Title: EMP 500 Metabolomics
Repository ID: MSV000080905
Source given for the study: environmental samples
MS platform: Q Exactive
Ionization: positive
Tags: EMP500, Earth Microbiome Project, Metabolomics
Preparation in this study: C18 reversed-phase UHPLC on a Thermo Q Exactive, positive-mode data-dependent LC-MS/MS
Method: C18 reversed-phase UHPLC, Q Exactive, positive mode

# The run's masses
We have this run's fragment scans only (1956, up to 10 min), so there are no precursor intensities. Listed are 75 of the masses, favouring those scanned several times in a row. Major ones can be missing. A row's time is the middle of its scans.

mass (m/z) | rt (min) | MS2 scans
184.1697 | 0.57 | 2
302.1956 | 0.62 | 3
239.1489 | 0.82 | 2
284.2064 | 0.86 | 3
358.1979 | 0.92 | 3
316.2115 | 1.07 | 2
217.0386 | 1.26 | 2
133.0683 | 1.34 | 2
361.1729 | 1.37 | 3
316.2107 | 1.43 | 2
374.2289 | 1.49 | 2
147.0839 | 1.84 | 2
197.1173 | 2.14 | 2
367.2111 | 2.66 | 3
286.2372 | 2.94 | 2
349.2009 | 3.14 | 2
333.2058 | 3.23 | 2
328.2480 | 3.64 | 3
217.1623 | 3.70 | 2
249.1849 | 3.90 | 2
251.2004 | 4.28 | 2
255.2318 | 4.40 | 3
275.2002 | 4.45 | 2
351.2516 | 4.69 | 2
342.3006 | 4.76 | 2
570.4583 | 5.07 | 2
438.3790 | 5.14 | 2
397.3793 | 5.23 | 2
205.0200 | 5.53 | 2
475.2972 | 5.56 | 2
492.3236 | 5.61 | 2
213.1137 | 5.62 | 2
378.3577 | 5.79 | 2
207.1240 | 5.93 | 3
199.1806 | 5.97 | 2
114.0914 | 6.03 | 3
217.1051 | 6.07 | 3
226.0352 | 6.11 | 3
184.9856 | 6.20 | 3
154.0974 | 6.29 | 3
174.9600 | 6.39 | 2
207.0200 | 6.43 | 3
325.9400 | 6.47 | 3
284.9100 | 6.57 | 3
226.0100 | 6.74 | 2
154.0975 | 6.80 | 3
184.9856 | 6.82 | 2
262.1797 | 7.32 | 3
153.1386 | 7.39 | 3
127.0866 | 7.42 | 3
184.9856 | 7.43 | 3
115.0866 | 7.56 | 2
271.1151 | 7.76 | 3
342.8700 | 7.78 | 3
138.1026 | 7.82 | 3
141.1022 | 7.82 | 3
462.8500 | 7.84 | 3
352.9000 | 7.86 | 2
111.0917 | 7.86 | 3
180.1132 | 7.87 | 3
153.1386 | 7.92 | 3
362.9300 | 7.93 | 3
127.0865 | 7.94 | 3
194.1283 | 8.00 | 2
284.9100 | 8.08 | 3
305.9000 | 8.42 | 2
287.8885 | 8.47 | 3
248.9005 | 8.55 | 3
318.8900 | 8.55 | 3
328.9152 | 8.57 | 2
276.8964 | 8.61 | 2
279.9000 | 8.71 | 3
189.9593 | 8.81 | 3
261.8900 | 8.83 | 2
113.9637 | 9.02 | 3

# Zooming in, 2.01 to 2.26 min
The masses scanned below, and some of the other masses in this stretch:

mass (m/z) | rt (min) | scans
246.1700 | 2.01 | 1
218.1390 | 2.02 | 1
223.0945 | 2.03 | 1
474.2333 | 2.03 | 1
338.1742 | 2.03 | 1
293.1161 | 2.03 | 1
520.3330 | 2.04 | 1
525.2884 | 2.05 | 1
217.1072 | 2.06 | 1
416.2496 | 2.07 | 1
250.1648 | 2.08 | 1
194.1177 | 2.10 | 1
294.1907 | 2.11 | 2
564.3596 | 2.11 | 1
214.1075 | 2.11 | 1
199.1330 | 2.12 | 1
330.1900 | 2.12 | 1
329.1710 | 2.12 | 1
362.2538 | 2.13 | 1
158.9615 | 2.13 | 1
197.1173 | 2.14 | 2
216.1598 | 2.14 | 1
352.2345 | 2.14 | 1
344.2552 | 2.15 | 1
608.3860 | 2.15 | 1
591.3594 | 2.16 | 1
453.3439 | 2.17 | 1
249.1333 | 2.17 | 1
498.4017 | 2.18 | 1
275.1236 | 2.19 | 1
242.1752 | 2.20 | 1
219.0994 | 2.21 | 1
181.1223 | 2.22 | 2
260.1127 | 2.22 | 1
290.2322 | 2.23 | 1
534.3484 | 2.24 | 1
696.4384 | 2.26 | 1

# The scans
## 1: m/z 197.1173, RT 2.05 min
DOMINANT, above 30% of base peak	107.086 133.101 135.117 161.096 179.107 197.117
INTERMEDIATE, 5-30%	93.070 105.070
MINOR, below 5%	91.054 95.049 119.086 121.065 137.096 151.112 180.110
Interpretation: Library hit: Loliolide; C11H16O3; [M+H]+; CC1(C)CC(O)CC2(C)OC(=O)C=C12.
Peaks: 197.117 = precursor; 179.107 = C11H15O2+ loss of H2O; 161.096 = C11H13O+ loss of 2 H2O; 151.112 = C10H15O+ loss of CH2O2; 137.096 = C9H13O+ loss of C2H4O2; 135.117 = C10H15+ loss of CH2O3; 133.101 = C10H13+ loss of CH2O2 + H2O; 121.065 = C8H9O+ loss of C3H8O2; 119.086 = C9H11+ loss of C2H6O3; 107.086 = C8H11+ loss of C3H6O3; 105.070 = C8H9+ loss of C3H8O3; 95.049 = C6H7O+ loss of C5H10O2; 93.070 = C7H9+ loss of C4H8O3; 91.054 = C7H7+ loss of C4H10O3

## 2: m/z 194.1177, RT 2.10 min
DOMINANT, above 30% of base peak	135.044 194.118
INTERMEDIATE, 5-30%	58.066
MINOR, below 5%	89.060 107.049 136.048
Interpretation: C11H16NO2+; most likely C11H16NO2 as [M]+. No structure assigned. Estimated probability 0.87.
Peaks: 194.118 = precursor; 135.044 = C8H7O2+ loss of C3H9N; 107.049 = C7H7O+ loss of C4H9NO; 58.066 = C3H8N+ loss of C8H8O2
Ranked candidates for C11H16NO2 [M]+: (4-carboxyphenyl)methyl-trimethylazanium, C[N+](C)(C)Cc1ccc(C(=O)O)cc1, p=0.57; (3-carboxyphenyl)methyl-trimethylazanium, C[N+](C)(C)Cc1cccc(C(=O)O)c1, p=0.06; none of these, p=0.37

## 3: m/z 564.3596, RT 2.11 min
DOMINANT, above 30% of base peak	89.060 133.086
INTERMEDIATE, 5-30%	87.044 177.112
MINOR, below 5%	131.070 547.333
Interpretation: [M+NH4]+, C24H50O13, OCCOCCOCCOCCOCCOCCOCCOCCOCCOCCOCCOCCO, dodecaethylene glycol [level 2].
Peaks: 547.333 = C24H51O13+ loss of NH3; 177.112 = C8H17O4+ from *CCOCCOCCOCCO; 133.086 = C6H13O3+ from *CCOCCOCCO; 131.070 = C6H11O3+; 89.060 = C4H9O2+ from *CCOCCO; 87.044 = C4H7O2+

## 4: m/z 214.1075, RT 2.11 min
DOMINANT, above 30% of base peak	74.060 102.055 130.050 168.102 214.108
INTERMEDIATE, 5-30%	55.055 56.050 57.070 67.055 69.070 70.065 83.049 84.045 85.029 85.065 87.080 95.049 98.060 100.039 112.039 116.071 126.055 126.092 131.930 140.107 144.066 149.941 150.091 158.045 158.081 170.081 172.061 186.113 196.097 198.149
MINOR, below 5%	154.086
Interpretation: Composition C10H16NO4+; not identified further. Estimated probability 1.00.
Peaks: 214.108 = precursor; 196.097 = C10H14NO3+ loss of H2O; 186.113 = C9H16NO3+ loss of CO; 172.061 = C7H10NO4+ loss of C3H6; 170.081 = C8H12NO3+ loss of C2H4O; 168.102 = C9H14NO2+ loss of CH2O2; 158.081 = C7H12NO3+ loss of C3H4O; 158.045 = C6H8NO4+ loss of C4H8; 154.086 = C8H12NO2+ loss of C2H4O2; 150.091 = C9H12NO+ loss of CH2O2 + H2O; 144.066 = C6H10NO3+ loss of C4H6O; 140.107 = C8H14NO+ loss of C2H2O3; 130.050 = C5H8NO3+ loss of C5H8O; 126.092 = C7H12NO+ loss of C3H4O3; 126.055 = C6H8NO2+ loss of C4H8O2; 116.071 = C5H10NO2+ loss of C5H6O2; 112.039 = C5H6NO2+ loss of C5H10O2; 102.055 = C4H8NO2+ loss of C6H8O2; 100.039 = C4H6NO2+ loss of C6H10O2; 98.060 = C5H8NO+ loss of C5H8O3; 95.049 = C6H7O+ loss of C4H9NO3; 87.080 = C5H11O+ loss of C5H5NO3; 85.065 = C5H9O+ loss of C5H7NO3; 85.029 = C4H5O2+ loss of C6H11NO2; 84.045 = C4H6NO+ loss of C6H10O3; 83.049 = C5H7O+ loss of C5H9NO3; 74.060 = C3H8NO+ loss of C7H8O3; 70.065 = C4H8N+ loss of C6H8O4; 69.070 = C5H9+ loss of C5H7NO4; 67.055 = C5H7+ loss of C5H9NO4; 57.070 = C4H9+ loss of C6H7NO4; 56.050 = C3H6N+ loss of C7H10O4; 55.055 = C4H7+ loss of C6H9NO4

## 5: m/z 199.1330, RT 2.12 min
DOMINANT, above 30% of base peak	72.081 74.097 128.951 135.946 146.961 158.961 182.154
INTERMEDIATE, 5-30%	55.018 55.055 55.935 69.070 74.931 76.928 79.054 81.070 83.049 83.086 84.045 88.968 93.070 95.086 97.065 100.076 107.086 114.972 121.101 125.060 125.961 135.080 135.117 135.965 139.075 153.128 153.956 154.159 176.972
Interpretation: Tentative composition C11H19O3+. Some main peaks are unassigned, so the spectrum may be mixed.

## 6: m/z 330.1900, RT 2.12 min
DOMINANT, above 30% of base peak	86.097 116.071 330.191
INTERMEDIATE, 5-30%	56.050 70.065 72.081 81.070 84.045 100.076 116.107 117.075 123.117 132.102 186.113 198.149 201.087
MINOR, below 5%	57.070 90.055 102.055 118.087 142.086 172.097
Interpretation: Tentative composition C16H28NO6+. Estimated probability 0.59.
Peaks: 330.191 = precursor; 198.149 = C11H20NO2+ loss of C5H8O4; 186.113 = C9H16NO3+ loss of C7H12O3; 132.102 = C6H14NO2+ loss of C10H14O4; 123.117 = C9H15+; 116.107 = C6H14NO+; 116.071 = C5H10NO2+; 102.055 = C4H8NO2+; 100.076 = C5H10NO+; 90.055 = C3H8NO2+; 86.097 = C5H12N+; 84.045 = C4H6NO+; 81.070 = C6H9+; 72.081 = C4H10N+; 70.065 = C4H8N+; 57.070 = C4H9+; 56.050 = C3H6N+

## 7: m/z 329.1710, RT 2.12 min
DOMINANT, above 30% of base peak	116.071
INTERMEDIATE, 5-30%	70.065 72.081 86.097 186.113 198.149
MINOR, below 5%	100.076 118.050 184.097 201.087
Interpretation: C15H25N2O6+; most likely C15H24N2O6 as [M+H]+. No structure assigned. Estimated probability 0.93. Class: Carboxylic acids and derivatives.
Peaks: 201.087 = C8H13N2O4+ loss of C7H12O2; 198.149 = C11H20NO2+ loss of C4H5NO4; 186.113 = C9H16NO3+ loss of C6H9NO3; 184.097 = C9H14NO3+ loss of C6H11NO3; 118.050 = C4H8NO3+; 116.071 = C5H10NO2+; 100.076 = C5H10NO+; 86.097 = C5H12N+; 72.081 = C4H10N+; 70.065 = C4H8N+
Ranked candidates for C15H24N2O6 [M+H]+: CCC(C)C(NC(=O)CCC(=O)O)C(=O)N1CCCC1C(=O)O (in silico), p=0.16; CC(C)CC(NC(=O)CC(O)C=O)C(=O)N1CCCC1C(=O)O, p=0.05; none of these, p=0.79

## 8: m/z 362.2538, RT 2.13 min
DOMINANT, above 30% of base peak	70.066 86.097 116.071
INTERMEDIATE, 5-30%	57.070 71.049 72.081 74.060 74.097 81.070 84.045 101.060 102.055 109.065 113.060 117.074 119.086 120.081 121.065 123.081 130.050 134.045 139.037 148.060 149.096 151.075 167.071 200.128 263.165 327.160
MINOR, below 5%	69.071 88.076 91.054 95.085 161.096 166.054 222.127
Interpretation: Tentative composition C18H36NO6+. Estimated probability 0.59.
Peaks: 263.165 = C16H23O3+; 200.128 = C10H18NO3+ loss of C8H18O3; 167.071 = C9H11O3+; 161.096 = C11H13O+; 151.075 = C9H11O2+; 149.096 = C10H13O+; 148.060 = C5H10NO4+; 134.045 = C4H8NO4+; 130.050 = C5H8NO3+; 123.081 = C8H11O+; 121.065 = C8H9O+; 120.081 = C8H10N+; 119.086 = C9H11+; 116.071 = C5H10NO2+; 113.060 = C6H9O2+; 109.065 = C7H9O+; 102.055 = C4H8NO2+; 101.060 = C5H9O2+; 95.085 = C7H11+; 91.054 = C7H7+; 88.076 = C4H10NO+; 86.097 = C5H12N+; 84.045 = C4H6NO+; 81.070 = C6H9+; 74.097 = C4H12N+; 74.060 = C3H8NO+; 72.081 = C4H10N+; 71.049 = C4H7O+; 70.066 = C4H8N+; 57.070 = C4H9+

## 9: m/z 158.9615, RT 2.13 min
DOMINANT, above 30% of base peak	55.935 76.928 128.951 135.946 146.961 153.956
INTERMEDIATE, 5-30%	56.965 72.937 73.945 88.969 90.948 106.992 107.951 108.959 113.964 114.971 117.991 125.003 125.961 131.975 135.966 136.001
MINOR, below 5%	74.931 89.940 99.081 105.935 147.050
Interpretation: Reads as salt cluster ion. Estimated probability 0.80.

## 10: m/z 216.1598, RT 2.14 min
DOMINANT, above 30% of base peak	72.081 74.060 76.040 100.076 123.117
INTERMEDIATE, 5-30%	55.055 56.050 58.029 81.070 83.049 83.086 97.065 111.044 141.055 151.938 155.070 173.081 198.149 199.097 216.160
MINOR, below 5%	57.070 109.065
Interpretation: C11H22NO3+; most likely C11H21NO3 as [M+H]+. No structure assigned. Estimated probability 0.96.
Peaks: 216.160 = precursor; 198.149 = C11H20NO2+ loss of H2O; 123.117 = C9H15+ loss of C2H7NO3; 111.044 = C6H7O2+; 109.065 = C7H9O+; 100.076 = C5H10NO+ loss of C6H12O2; 97.065 = C6H9O+ loss of C5H13NO2; 83.086 = C6H11+ loss of C5H11NO3; 83.049 = C5H7O+ loss of C6H15NO2; 81.070 = C6H9+ loss of C5H13NO3; 76.040 = C2H6NO2+ loss of C9H16O; 74.060 = C3H8NO+ loss of C8H14O2; 72.081 = C4H10N+ loss of C7H12O3; 58.029 = C2H4NO+ loss of C9H18O2; 56.050 = C3H6N+ loss of C8H16O3; 55.055 = C4H7+ loss of C7H15NO3
Ranked candidates for C11H21NO3 [M+H]+: (1-hydroxy-2,2,6,6-tetramethylpiperidin-4-yl) acetate, CC(=O)OC1CC(C)(C)N(O)C(C)(C)C1 (in silico), p=0.09; (1-hydroxy-2,2,5,6-tetramethylpiperidin-4-yl) acetate, CC(=O)OC1CC(C)(C)N(O)C(C)C1C, p=0.05; (4-hydroxy-2,2,6,6-tetramethylpiperidin-1-yl) acetate, CC(=O)ON1C(C)(C)CC(O)CC1(C)C, p=0.04; none of these, p=0.82

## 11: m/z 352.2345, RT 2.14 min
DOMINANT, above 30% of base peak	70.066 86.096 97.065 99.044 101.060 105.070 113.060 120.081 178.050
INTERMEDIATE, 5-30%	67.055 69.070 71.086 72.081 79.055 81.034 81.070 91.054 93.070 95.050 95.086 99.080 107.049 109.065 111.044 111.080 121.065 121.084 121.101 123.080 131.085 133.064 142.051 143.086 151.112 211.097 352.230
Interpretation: Tentative composition C16H34NO7+. This scan alone may not settle the call. Estimated probability 0.81.
Peaks: 352.230 = precursor; 151.112 = C10H15O+; 143.086 = C11H11+; 133.064 = C9H9O+; 131.085 = C10H11+; 123.080 = C8H11O+; 121.101 = C9H13+; 121.065 = C8H9O+; 113.060 = C6H9O2+; 111.080 = C7H11O+; 111.044 = C6H7O2+; 109.065 = C7H9O+; 107.049 = C7H7O+; 105.070 = C8H9+; 101.060 = C5H9O2+; 99.080 = C6H11O+; 99.044 = C5H7O2+; 97.065 = C6H9O+; 95.086 = C7H11+; 95.050 = C6H7O+; 93.070 = C7H9+; 91.054 = C7H7+; 81.070 = C6H9+; 81.034 = C5H5O+; 79.055 = C6H7+; 71.086 = C5H11+; 69.070 = C5H9+; 67.055 = C5H7+

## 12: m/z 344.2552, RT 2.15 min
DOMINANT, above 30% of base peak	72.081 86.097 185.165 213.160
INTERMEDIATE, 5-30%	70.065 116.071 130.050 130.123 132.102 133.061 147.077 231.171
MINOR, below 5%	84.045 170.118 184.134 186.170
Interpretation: C17H34N3O4+; most likely C17H33N3O4 as [M+H]+. No structure assigned. Estimated probability 0.97.
Peaks: 231.171 = C11H23N2O3+ loss of C6H11NO; 213.160 = C11H21N2O2+ loss of C6H13NO2; 185.165 = C10H21N2O+ loss of C7H13NO3; 184.134 = C10H18NO2+ loss of C7H16N2O2; 147.077 = C5H11N2O3+ loss of C12H23NO; 133.061 = C4H9N2O3+; 132.102 = C6H14NO2+; 130.123 = C7H16NO+; 130.050 = C5H8NO3+; 116.071 = C5H10NO2+; 86.097 = C5H12N+; 72.081 = C4H10N+; 70.065 = C4H8N+
Ranked candidates for C17H33N3O4 [M+H]+: Val-Ile-Ile, CCC(C)C(NC(=O)C(NC(=O)C(N)C(C)C)C(C)CC)C(=O)O, p=0.06; Val-Ile-Leu, CCC(C)C(NC(=O)C(N)C(C)C)C(=O)NC(CC(C)C)C(=O)O, p=0.04; Val-Leu-Ile, CCC(C)C(NC(=O)C(CC(C)C)NC(=O)C(N)C(C)C)C(=O)O, p=0.03; none of these, p=0.87

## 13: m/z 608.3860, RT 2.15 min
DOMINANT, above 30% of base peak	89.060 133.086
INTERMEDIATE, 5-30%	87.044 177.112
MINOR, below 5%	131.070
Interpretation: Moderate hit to HO-PEG13-OH, OCCOCCOCCOCCOCCOCCOCCOCCOCCOCCOCCOCCOCCO; C26H54O14 as [M+NH4]+. The formula is firmer than the structure.
Peaks: 177.112 = C8H17O4+; 133.086 = C6H13O3+; 89.060 = C4H9O2+; 87.044 = C4H7O2+

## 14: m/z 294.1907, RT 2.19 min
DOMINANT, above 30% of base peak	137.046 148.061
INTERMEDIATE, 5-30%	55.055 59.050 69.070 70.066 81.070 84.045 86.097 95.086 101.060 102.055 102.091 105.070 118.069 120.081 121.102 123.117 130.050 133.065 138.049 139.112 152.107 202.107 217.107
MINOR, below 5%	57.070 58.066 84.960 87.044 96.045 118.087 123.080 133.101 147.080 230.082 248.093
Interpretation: Tentative composition C13H28NO6+. This scan alone may not settle the call. Estimated probability 0.79.
Peaks: 217.107 = C10H17O5+; 152.107 = C9H14NO+; 139.112 = C9H15O+; 133.101 = C10H13+; 133.065 = C9H9O+; 123.117 = C9H15+; 123.080 = C8H11O+; 121.102 = C9H13+; 105.070 = C8H9+; 101.060 = C5H9O2+ loss of C8H19NO4; 95.086 = C7H11+; 87.044 = C4H7O2+; 81.070 = C6H9+; 69.070 = C5H9+; 59.050 = C3H7O+; 57.070 = C4H9+; 55.055 = C4H7+

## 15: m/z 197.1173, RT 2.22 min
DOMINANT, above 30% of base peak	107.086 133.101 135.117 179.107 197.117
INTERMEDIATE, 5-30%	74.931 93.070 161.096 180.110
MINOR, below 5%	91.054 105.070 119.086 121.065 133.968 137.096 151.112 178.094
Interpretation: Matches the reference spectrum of Loliolide. Formula C11H16O3, ion [M+H]+, structure CC1(C)CC(O)CC2(C)OC(=O)C=C12. Stereochemistry is not determined.
Peaks: 197.117 = precursor; 179.107 = C11H15O2+ loss of H2O; 161.096 = C11H13O+ loss of 2 H2O; 151.112 = C10H15O+ loss of CH2O2; 137.096 = C9H13O+ loss of C2H4O2; 135.117 = C10H15+ loss of CH2O3; 133.101 = C10H13+ loss of CH2O2 + H2O; 121.065 = C8H9O+ loss of C3H8O2; 119.086 = C9H11+ loss of C2H6O3; 107.086 = C8H11+ loss of C3H6O3; 105.070 = C8H9+ loss of C3H8O3; 93.070 = C7H9+ loss of C4H8O3; 91.054 = C7H7+ loss of C4H10O3

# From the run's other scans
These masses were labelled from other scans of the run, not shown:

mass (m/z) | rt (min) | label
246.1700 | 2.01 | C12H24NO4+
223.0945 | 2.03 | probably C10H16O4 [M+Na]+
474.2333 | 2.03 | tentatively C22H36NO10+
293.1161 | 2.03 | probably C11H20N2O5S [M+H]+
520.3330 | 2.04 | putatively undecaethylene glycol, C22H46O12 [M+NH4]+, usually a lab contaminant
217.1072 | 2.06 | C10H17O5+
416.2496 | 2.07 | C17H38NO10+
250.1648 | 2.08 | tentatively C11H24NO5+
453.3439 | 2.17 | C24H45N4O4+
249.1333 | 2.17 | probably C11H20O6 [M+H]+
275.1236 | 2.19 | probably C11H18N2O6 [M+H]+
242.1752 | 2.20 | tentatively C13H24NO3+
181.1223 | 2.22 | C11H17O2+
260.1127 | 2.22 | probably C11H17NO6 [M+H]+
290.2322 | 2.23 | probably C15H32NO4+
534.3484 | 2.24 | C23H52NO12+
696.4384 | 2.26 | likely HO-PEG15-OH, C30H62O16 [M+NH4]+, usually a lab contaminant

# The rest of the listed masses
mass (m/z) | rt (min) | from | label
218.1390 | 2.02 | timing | probably [M+NH4]+ of the molecule that gives 223.0945 (C10H16O4)
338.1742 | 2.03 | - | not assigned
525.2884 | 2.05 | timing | probably [M+Na]+ of the molecule that gives 520.3330 (putatively undecaethylene glycol), usually a lab contaminant
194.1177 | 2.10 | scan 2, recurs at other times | probably C11H16NO2 [M]+ (perhaps background, or a peak's tail)
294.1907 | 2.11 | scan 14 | tentatively C13H28NO6+
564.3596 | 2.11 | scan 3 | putatively dodecaethylene glycol, C24H50O13 [M+NH4]+, usually a lab contaminant
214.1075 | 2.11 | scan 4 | C10H16NO4+
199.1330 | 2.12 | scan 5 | tentatively C11H19O3+ (the spectrum may be mixed)
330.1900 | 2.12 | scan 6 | tentatively C16H28NO6+
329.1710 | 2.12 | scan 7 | probably C15H24N2O6 [M+H]+
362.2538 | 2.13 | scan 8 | tentatively C18H36NO6+
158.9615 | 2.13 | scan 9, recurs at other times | probably a salt cluster ion (perhaps background, or a peak's tail)
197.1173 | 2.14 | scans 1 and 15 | putatively Loliolide, C11H16O3 [M+H]+
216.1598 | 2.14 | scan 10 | probably C11H21NO3 [M+H]+
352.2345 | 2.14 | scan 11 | tentatively C16H34NO7+
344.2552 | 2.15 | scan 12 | probably C17H33N3O4 [M+H]+
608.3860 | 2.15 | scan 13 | tentatively HO-PEG13-OH or an isomer, C26H54O14 [M+NH4]+, usually a lab contaminant
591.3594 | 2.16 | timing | probably [M+H]+ of the molecule that gives 608.3860 (tentatively HO-PEG13-OH or an isomer), usually a lab contaminant
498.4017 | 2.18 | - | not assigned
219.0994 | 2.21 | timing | probably [M+Na]+ of the molecule that gives 197.1173 (putatively Loliolide)

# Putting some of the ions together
- At 2.03 min, 2 masses probably come from one molecule, C10H16O4: 223.0945 [M+Na]+ and 218.1390 [M+NH4]+.
- At 2.04 min, 2 masses probably come from one molecule, putatively undecaethylene glycol (C22H46O12), usually a lab contaminant: 520.3330 [M+NH4]+ and 525.2884 [M+Na]+.
- At 2.14 min, 2 masses probably come from one molecule, putatively Loliolide (C11H16O3): 197.1173 [M+H]+ and 219.0994 [M+Na]+.
- At 2.15 min, 2 masses probably come from one molecule, tentatively HO-PEG13-OH or an isomer (C26H54O14), usually a lab contaminant: 608.3860 [M+NH4]+ and 591.3594 [M+H]+.